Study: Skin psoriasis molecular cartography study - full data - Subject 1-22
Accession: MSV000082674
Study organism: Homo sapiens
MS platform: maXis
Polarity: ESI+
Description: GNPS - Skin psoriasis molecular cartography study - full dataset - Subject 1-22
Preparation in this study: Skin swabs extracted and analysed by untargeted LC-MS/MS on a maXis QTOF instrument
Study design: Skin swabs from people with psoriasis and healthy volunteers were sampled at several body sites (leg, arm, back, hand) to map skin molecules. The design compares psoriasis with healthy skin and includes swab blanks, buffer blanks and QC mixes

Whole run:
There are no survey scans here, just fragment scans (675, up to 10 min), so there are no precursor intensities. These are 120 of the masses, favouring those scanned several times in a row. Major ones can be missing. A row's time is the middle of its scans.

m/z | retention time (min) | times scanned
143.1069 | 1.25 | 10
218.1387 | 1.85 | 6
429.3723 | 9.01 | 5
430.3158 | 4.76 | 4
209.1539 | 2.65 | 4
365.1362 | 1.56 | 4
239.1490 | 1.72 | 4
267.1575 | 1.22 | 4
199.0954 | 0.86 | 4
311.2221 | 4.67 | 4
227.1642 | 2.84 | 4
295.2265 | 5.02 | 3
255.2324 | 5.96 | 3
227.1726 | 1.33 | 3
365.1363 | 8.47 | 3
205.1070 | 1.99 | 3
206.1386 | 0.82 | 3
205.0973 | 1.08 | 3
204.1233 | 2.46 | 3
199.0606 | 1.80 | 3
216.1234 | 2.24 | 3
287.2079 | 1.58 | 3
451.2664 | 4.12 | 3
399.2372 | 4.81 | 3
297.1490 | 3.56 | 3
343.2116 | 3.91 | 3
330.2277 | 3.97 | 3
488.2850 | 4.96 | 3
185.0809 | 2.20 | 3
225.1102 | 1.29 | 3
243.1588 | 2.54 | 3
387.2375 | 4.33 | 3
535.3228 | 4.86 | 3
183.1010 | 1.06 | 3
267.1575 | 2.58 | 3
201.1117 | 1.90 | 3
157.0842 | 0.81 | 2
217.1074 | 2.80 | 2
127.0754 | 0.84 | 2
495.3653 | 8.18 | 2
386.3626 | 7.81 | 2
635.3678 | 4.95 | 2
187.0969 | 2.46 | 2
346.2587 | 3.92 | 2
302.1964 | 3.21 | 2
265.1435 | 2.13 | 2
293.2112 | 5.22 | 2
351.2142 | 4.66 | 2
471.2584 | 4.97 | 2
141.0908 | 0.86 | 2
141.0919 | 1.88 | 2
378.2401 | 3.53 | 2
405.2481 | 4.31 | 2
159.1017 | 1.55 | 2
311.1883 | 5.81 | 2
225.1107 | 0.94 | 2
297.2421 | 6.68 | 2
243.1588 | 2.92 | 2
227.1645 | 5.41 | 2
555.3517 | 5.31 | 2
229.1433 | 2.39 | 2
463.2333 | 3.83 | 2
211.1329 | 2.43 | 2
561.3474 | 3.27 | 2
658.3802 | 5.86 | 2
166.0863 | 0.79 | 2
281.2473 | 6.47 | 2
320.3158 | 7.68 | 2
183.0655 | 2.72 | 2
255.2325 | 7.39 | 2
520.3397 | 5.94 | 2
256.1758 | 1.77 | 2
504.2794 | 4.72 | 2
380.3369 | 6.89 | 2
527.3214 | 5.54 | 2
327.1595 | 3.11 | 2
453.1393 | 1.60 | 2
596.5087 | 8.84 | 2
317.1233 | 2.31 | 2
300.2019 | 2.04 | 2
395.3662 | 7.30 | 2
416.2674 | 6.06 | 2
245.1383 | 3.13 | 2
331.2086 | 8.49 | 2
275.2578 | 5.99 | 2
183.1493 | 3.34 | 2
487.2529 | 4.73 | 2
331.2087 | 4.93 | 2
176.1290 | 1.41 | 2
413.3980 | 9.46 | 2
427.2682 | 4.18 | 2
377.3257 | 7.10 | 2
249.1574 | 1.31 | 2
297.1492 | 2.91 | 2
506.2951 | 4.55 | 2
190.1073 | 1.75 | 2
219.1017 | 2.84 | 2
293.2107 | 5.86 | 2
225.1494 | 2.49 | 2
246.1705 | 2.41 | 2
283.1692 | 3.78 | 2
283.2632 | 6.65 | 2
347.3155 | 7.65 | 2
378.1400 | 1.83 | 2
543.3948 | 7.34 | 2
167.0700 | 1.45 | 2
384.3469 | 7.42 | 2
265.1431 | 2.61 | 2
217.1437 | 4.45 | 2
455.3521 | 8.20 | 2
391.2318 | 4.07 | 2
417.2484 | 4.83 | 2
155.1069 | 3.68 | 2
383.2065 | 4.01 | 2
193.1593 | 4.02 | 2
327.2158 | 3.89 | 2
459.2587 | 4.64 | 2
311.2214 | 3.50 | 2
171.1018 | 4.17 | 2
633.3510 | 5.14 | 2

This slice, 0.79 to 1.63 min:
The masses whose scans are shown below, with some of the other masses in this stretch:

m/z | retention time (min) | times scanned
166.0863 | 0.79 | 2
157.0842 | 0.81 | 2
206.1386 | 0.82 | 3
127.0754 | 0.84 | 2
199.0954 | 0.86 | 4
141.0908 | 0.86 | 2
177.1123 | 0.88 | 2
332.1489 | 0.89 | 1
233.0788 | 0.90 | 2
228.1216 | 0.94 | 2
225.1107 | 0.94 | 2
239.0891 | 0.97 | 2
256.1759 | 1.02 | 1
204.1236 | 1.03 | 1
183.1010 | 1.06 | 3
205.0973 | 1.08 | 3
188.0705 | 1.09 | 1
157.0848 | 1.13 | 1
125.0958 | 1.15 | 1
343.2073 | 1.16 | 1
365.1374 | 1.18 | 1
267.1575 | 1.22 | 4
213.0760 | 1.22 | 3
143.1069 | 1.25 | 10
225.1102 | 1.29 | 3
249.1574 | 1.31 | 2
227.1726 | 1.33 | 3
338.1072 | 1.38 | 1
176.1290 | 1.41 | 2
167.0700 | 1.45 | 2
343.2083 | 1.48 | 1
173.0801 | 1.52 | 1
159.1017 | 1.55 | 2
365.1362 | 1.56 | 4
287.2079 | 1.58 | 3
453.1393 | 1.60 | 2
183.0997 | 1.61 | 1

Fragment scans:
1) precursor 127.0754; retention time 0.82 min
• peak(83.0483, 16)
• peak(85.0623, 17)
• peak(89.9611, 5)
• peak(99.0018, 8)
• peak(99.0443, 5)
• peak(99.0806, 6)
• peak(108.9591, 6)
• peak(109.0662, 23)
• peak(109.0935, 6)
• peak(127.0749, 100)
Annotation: The ion is C7H11O2+. Estimated probability 0.97.
Possible structures for C7H10O2 [M+H]+ (probability): 3E-Hepten-2,5-dione, CCC(=O)C=CC(C)=O (11%); 4-prop-2-enoxybut-3-enal, C=CCOC=CCC=O (4%); something else (85%)
Peak formulas, by exact mass: 83.0483: C5H7O+ loss of C2H4O; 99.0443: C5H7O2+ loss of C2H4; 99.0806: C6H11O+ loss of CO; 109.0662: C7H9O+ loss of H2O; 127.0749: precursor

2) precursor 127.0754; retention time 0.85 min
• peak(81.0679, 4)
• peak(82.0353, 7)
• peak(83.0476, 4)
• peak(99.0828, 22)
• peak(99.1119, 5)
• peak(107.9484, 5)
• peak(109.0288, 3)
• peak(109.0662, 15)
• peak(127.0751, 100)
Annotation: Tentative composition C7H11O2+. This scan alone may not settle the call.

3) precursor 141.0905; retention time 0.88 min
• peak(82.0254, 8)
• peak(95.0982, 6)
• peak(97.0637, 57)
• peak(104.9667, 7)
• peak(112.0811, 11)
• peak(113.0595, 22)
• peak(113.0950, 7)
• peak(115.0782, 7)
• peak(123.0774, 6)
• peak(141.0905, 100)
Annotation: The ion is C8H13O2+. This scan alone may not settle the call.

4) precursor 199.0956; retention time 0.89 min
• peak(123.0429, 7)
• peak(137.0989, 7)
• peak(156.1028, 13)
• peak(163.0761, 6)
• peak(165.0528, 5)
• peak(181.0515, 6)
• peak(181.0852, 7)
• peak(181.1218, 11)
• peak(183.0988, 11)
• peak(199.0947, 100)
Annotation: Mass differences fit H2O to 181.0852, 2 H2O to 163.0761.

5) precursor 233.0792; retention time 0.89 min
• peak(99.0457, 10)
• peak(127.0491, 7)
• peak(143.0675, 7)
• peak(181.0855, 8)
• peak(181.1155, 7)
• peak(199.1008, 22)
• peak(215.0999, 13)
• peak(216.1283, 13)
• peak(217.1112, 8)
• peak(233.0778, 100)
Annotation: Tentative composition C11H14NaO4+. This spectrum alone may not be enough to confirm it.

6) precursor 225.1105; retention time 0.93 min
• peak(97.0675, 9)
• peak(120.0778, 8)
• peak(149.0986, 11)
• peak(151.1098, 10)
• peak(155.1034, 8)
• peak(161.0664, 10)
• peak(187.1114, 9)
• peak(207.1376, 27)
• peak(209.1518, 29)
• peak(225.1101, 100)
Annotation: Tentative composition C10H18NaO4+. This scan alone may not settle the call.

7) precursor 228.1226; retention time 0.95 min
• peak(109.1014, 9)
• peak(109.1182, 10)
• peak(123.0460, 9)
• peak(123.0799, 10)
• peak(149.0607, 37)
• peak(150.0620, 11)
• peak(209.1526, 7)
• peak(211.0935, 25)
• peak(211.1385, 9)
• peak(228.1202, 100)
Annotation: Low-mass fragments fit 109.1014 C8H13+.

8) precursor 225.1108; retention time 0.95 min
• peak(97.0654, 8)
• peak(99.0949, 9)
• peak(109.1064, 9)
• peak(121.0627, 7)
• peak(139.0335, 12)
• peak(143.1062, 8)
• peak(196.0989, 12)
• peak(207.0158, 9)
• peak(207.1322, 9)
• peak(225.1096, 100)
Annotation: Tentative composition C10H18NaO4+. This scan alone may not settle the call.

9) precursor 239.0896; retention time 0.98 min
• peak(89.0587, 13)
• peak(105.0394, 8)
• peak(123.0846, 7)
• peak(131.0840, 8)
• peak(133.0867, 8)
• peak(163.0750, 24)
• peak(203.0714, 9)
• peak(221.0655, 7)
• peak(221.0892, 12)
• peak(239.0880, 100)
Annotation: Tentative composition C10H16NaO5+. Another ion of the same compound would help confirm this.

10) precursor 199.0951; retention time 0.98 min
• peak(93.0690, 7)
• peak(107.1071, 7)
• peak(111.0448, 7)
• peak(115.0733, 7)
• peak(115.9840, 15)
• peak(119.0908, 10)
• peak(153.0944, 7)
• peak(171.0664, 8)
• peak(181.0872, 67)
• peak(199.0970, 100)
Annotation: The ion is C10H15O4+. This scan alone may not settle the call. Estimated probability 0.94.
Peak formulas, by exact mass: 93.0690: C7H9+; 111.0448: C6H7O2+ loss of C4H8O2; 171.0664: C8H11O4+ loss of C2H4; 181.0872: C10H13O3+ loss of H2O; 199.0970: precursor

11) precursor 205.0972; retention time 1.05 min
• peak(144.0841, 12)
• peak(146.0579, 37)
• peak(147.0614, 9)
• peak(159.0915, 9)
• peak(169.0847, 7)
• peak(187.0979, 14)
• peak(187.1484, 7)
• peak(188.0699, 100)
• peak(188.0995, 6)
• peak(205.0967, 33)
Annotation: Likely formula C11H12N2O2 ([M+H]+, ion C11H13N2O2+). This scan alone may not settle the call. Estimated probability 0.78.
Possible structures for C11H12N2O2 [M+H]+ (probability): 2-(1H-indol-3-ylmethylamino)acetic acid, O=C(O)CNCc1c[nH]c2ccccc12 (12%); Tryptophan, NC(Cc1c[nH]c2ccccc12)C(=O)O (3%); something else (85%)
Peak formulas, by exact mass: 159.0915: C10H11N2+ loss of CH2O2; 188.0699: C11H10NO2+ loss of NH3; 205.0967: precursor

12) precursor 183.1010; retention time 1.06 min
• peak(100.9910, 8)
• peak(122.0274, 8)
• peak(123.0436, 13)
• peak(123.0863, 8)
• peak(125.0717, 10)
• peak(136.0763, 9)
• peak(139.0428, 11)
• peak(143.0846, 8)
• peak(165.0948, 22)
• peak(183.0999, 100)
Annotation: Not annotated.

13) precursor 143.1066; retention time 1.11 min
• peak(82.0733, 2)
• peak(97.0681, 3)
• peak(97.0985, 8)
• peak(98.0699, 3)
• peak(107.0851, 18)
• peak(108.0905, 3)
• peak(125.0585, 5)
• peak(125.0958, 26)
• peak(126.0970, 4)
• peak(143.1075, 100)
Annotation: Likely formula C8H14O2 ([M+H]+, ion C8H15O2+). This scan alone may not settle the call. Estimated probability 0.74.
Peak formulas, by exact mass: 107.0851: C8H11+ loss of 2 H2O; 125.0958: C8H13O+ loss of H2O; 143.1075: precursor

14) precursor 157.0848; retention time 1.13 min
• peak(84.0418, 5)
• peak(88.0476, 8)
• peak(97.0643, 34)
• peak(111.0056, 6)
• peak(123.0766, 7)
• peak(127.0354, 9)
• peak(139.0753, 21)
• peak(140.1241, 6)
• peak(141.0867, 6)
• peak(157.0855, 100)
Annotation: Tentative composition C8H13O3+. This scan alone may not settle the call. Estimated probability 0.67.
Possible structures for C8H12O3 [M+H]+ (probability): 4-methoxy-1-methyl-7-oxabicyclo[4.1.0]heptan-2-one, COC1CC(=O)C2(C)OC2C1 (5%); [(1R,5S)-5-hydroxycyclohex-3-en-1-yl] acetate, CC(=O)OC1CC=CC(O)C1 (4%); (3-methyl-2-oxocyclopentyl) acetate, CC(=O)OC1CCC(C)C1=O (4%); something else (87%)
Peak formulas, by exact mass: 97.0643: C6H9O+ loss of C2H4O2; 139.0753: C8H11O2+ loss of H2O; 157.0855: precursor

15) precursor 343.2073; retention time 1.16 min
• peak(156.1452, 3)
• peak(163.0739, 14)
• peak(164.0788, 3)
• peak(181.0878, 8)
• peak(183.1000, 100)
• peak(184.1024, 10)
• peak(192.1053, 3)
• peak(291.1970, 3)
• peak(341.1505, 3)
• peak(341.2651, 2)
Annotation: The ion is C16H32NaO6+. This scan alone may not settle the call. Estimated probability 0.94.
Peak formulas, by exact mass: 181.0878: C10H13O3+; 183.1000: C8H16NaO3+

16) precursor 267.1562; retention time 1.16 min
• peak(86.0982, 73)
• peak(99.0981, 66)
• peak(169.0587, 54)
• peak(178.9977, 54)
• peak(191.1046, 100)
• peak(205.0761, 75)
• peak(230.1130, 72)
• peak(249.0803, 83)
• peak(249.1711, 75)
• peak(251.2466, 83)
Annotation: No confident match or formula.

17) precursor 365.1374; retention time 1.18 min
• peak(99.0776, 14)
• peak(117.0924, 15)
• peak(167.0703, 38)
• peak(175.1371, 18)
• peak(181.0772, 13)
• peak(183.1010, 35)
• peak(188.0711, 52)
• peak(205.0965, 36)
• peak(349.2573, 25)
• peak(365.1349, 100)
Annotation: Tentative composition C20H22NaO5+. Another ion of the same compound would help confirm this.

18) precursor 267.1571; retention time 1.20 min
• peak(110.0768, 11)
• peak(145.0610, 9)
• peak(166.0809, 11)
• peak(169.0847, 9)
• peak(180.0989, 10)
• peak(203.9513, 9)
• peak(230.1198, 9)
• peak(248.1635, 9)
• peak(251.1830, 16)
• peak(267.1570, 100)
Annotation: No confident match or formula.

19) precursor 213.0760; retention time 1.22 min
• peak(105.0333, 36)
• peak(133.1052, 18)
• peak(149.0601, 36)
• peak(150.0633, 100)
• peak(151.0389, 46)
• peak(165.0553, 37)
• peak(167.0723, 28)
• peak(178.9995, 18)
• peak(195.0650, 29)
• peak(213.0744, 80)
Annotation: Mass differences fit H2O to 195.0650, CH2O2 to 167.0723, CH2O2 + H2O to 149.0601.

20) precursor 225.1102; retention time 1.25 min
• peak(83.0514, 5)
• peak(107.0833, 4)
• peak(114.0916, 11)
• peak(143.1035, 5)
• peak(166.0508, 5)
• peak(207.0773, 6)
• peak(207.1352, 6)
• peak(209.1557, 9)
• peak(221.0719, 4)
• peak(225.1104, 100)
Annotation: Tentative composition C10H18NaO4+. This scan alone may not settle the call.

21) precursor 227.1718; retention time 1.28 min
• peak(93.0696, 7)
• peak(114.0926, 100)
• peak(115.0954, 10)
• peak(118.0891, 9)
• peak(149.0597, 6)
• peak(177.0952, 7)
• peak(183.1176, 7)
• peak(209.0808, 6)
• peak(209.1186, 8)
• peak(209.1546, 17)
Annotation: No annotation.

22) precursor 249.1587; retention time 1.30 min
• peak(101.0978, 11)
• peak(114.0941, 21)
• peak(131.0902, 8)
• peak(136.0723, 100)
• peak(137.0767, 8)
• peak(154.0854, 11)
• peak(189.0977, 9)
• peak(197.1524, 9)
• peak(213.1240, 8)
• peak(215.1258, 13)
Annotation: Tentative composition C12H22N2NaO2+. Another ion of the same compound would help confirm this.

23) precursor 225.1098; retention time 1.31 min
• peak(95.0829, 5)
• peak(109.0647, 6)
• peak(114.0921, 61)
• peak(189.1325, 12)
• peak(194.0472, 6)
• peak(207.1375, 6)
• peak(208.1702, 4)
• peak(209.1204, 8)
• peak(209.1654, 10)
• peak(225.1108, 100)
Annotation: Tentative composition C10H18NaO4+. This scan alone may not settle the call.

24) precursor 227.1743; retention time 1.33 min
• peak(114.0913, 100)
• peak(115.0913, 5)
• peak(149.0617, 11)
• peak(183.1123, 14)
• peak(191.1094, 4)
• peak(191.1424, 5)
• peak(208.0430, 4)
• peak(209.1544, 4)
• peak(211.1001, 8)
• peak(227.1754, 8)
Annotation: Tentative composition C12H23N2O2+. This spectrum alone may not be enough to confirm it. Estimated probability 0.65.
Peak formulas, by exact mass: 114.0913: C6H12NO+; 183.1123: C9H15N2O2+ loss of C3H8; 227.1754: precursor

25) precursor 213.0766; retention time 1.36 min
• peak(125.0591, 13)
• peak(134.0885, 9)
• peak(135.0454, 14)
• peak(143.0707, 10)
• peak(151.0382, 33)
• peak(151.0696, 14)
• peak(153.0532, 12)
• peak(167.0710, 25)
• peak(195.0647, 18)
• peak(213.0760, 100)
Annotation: Tentative composition C10H13O5+.

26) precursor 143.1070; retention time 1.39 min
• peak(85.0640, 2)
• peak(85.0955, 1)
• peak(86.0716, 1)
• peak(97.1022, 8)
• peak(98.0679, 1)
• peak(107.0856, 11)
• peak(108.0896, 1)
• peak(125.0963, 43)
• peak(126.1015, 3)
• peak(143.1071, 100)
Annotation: The ion is C8H15O2+. Estimated probability 1.00.
Peak formulas, by exact mass: 85.0640: C5H9O+ loss of C3H6O; 97.1022: C7H13+ loss of CH2O2; 107.0856: C8H11+ loss of 2 H2O; 125.0963: C8H13O+ loss of H2O; 143.1071: precursor

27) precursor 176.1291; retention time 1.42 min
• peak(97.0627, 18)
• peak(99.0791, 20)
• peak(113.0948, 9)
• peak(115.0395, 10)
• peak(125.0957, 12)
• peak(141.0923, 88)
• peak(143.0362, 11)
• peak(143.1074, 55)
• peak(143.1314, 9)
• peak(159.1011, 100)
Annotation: Tentative composition C8H18NO3+. Estimated probability 0.89.
Peak formulas, by exact mass: 141.0923: C8H13O2+ loss of H2O + NH3; 159.1011: C8H15O3+ loss of NH3

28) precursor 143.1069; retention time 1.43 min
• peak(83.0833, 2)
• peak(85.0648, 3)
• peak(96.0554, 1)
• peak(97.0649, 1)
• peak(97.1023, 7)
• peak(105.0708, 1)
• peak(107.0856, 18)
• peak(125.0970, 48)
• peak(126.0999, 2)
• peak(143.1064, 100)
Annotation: The ion is C8H15O2+. Estimated probability 1.00.
Peak formulas, by exact mass: 85.0648: C5H9O+ loss of C3H6O; 97.1023: C7H13+ loss of CH2O2; 107.0856: C8H11+ loss of 2 H2O; 125.0970: C8H13O+ loss of H2O; 143.1064: precursor

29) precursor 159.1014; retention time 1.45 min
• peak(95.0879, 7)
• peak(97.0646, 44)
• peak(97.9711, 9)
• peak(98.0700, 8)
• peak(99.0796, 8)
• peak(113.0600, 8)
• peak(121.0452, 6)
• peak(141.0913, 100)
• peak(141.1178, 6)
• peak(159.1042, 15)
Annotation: Likely formula C8H14O3 ([M+H]+, ion C8H15O3+). This scan alone may not settle the call. Estimated probability 0.92.
Peak formulas, by exact mass: 97.0646: C6H9O+ loss of C2H6O2; 99.0796: C6H11O+ loss of C2H4O2; 113.0600: C6H9O2+ loss of C2H6O; 141.0913: C8H13O2+ loss of H2O

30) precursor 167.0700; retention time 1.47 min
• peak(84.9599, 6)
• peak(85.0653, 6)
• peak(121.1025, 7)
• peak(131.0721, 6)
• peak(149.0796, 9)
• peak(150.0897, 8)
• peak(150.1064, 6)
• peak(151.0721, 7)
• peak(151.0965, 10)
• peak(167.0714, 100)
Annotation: Likely formula C9H10O3 ([M+H]+, ion C9H11O3+).

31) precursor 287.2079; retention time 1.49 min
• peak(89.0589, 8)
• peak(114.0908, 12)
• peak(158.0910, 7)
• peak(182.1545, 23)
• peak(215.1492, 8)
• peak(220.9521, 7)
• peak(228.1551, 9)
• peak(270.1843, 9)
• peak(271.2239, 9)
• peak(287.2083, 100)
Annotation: Unknown.

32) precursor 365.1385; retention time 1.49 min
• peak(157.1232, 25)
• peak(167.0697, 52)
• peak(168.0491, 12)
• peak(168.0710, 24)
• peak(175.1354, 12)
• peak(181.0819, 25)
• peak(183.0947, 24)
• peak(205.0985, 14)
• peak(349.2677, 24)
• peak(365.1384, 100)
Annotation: No annotation.

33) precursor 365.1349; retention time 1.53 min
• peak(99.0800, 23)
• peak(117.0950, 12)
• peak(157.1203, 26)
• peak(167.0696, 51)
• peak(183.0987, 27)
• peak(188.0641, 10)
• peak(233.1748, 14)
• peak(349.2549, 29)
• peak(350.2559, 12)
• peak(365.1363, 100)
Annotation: The ion is C20H22NaO5+. Another ion of the same compound would help confirm this.

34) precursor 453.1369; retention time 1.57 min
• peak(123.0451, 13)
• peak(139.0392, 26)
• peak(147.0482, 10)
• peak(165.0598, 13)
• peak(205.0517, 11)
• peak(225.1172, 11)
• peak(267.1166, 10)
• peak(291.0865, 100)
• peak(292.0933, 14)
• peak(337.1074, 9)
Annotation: Likely formula C21H24O11 ([M+H]+, ion C21H25O11+). Estimated probability 0.84.
Possible structures for C21H24O11 [M+H]+ (probability): Catechin 7-O-glucopyranoside, OCC1OC(Oc2cc(O)c3c(c2)OC(c2ccc(O)c(O)c2)C(O)C3)C(O)C(O)C1O (19%); Catechin 3-O-glucose, OCC1OC(OC2Cc3c(O)cc(O)cc3OC2c2ccc(O)c(O)c2)C(O)C(O)C1O (18%); Catechin-5-O-glucoside, OCC1OC(Oc2cc(O)cc3c2CC(O)C(c2ccc(O)c(O)c2)O3)C(O)C(O)C1O (9%); OCC1OC(Oc2cc(O)c3c(c2)OC(c2cc(O)cc(O)c2)C(O)C3)C(O)C(O)C1O (4%); something else (50%)
Peak formulas, by exact mass: 123.0451: C7H7O2+; 139.0392: C7H7O3+; 205.0517: C11H9O4+; 291.0865: C15H15O6+; 292.0933: C15H16O6+•; 337.1074: C20H17O5+

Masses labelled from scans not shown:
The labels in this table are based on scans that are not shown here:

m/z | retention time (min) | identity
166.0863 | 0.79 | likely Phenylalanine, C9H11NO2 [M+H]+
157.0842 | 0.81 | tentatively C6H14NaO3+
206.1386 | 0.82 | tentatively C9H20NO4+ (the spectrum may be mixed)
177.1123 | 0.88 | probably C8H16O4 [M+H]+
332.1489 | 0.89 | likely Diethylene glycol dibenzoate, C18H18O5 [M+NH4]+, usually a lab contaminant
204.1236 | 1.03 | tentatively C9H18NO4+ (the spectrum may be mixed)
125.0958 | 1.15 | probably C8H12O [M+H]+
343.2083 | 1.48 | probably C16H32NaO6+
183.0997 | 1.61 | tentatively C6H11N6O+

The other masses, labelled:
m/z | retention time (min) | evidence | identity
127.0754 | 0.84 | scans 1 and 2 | C7H11O2+
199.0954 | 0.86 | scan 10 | probably C10H15O4+
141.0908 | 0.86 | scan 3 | probably C8H13O2+
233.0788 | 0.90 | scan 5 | tentatively C11H14NaO4+
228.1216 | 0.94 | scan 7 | unknown
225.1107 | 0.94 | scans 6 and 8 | tentatively C10H18NaO4+
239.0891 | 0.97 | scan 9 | tentatively C10H16NaO5+
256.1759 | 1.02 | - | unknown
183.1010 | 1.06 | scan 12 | unknown
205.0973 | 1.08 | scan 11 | probably C11H12N2O2 [M+H]+
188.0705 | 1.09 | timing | probably [M+H-NH3]+ of the molecule that gives 205.0973 (C11H12N2O2)
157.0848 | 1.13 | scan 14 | tentatively C8H13O3+
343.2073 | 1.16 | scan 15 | probably C16H32NaO6+
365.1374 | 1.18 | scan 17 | tentatively C20H22NaO5+
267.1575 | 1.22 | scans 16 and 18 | unknown
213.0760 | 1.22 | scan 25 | tentatively C10H13O5+
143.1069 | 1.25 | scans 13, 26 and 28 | probably C8H14O2 [M+H]+
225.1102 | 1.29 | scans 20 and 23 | tentatively C10H18NaO4+
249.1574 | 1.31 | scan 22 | tentatively C12H22N2NaO2+
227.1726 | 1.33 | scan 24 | tentatively C12H23N2O2+
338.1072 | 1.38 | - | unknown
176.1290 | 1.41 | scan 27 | tentatively C8H18NO3+
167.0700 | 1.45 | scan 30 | probably C9H10O3 [M+H]+
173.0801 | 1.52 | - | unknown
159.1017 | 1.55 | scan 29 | probably C8H14O3 [M+H]+
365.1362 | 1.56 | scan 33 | probably C20H22NaO5+
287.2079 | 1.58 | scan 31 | unknown
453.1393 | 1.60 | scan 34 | probably C21H24O11 [M+H]+

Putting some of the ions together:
- At 1.08 min, 2 masses probably come from one molecule, C11H12N2O2: 205.0973 [M+H]+ and 188.0705 [M+H-NH3]+.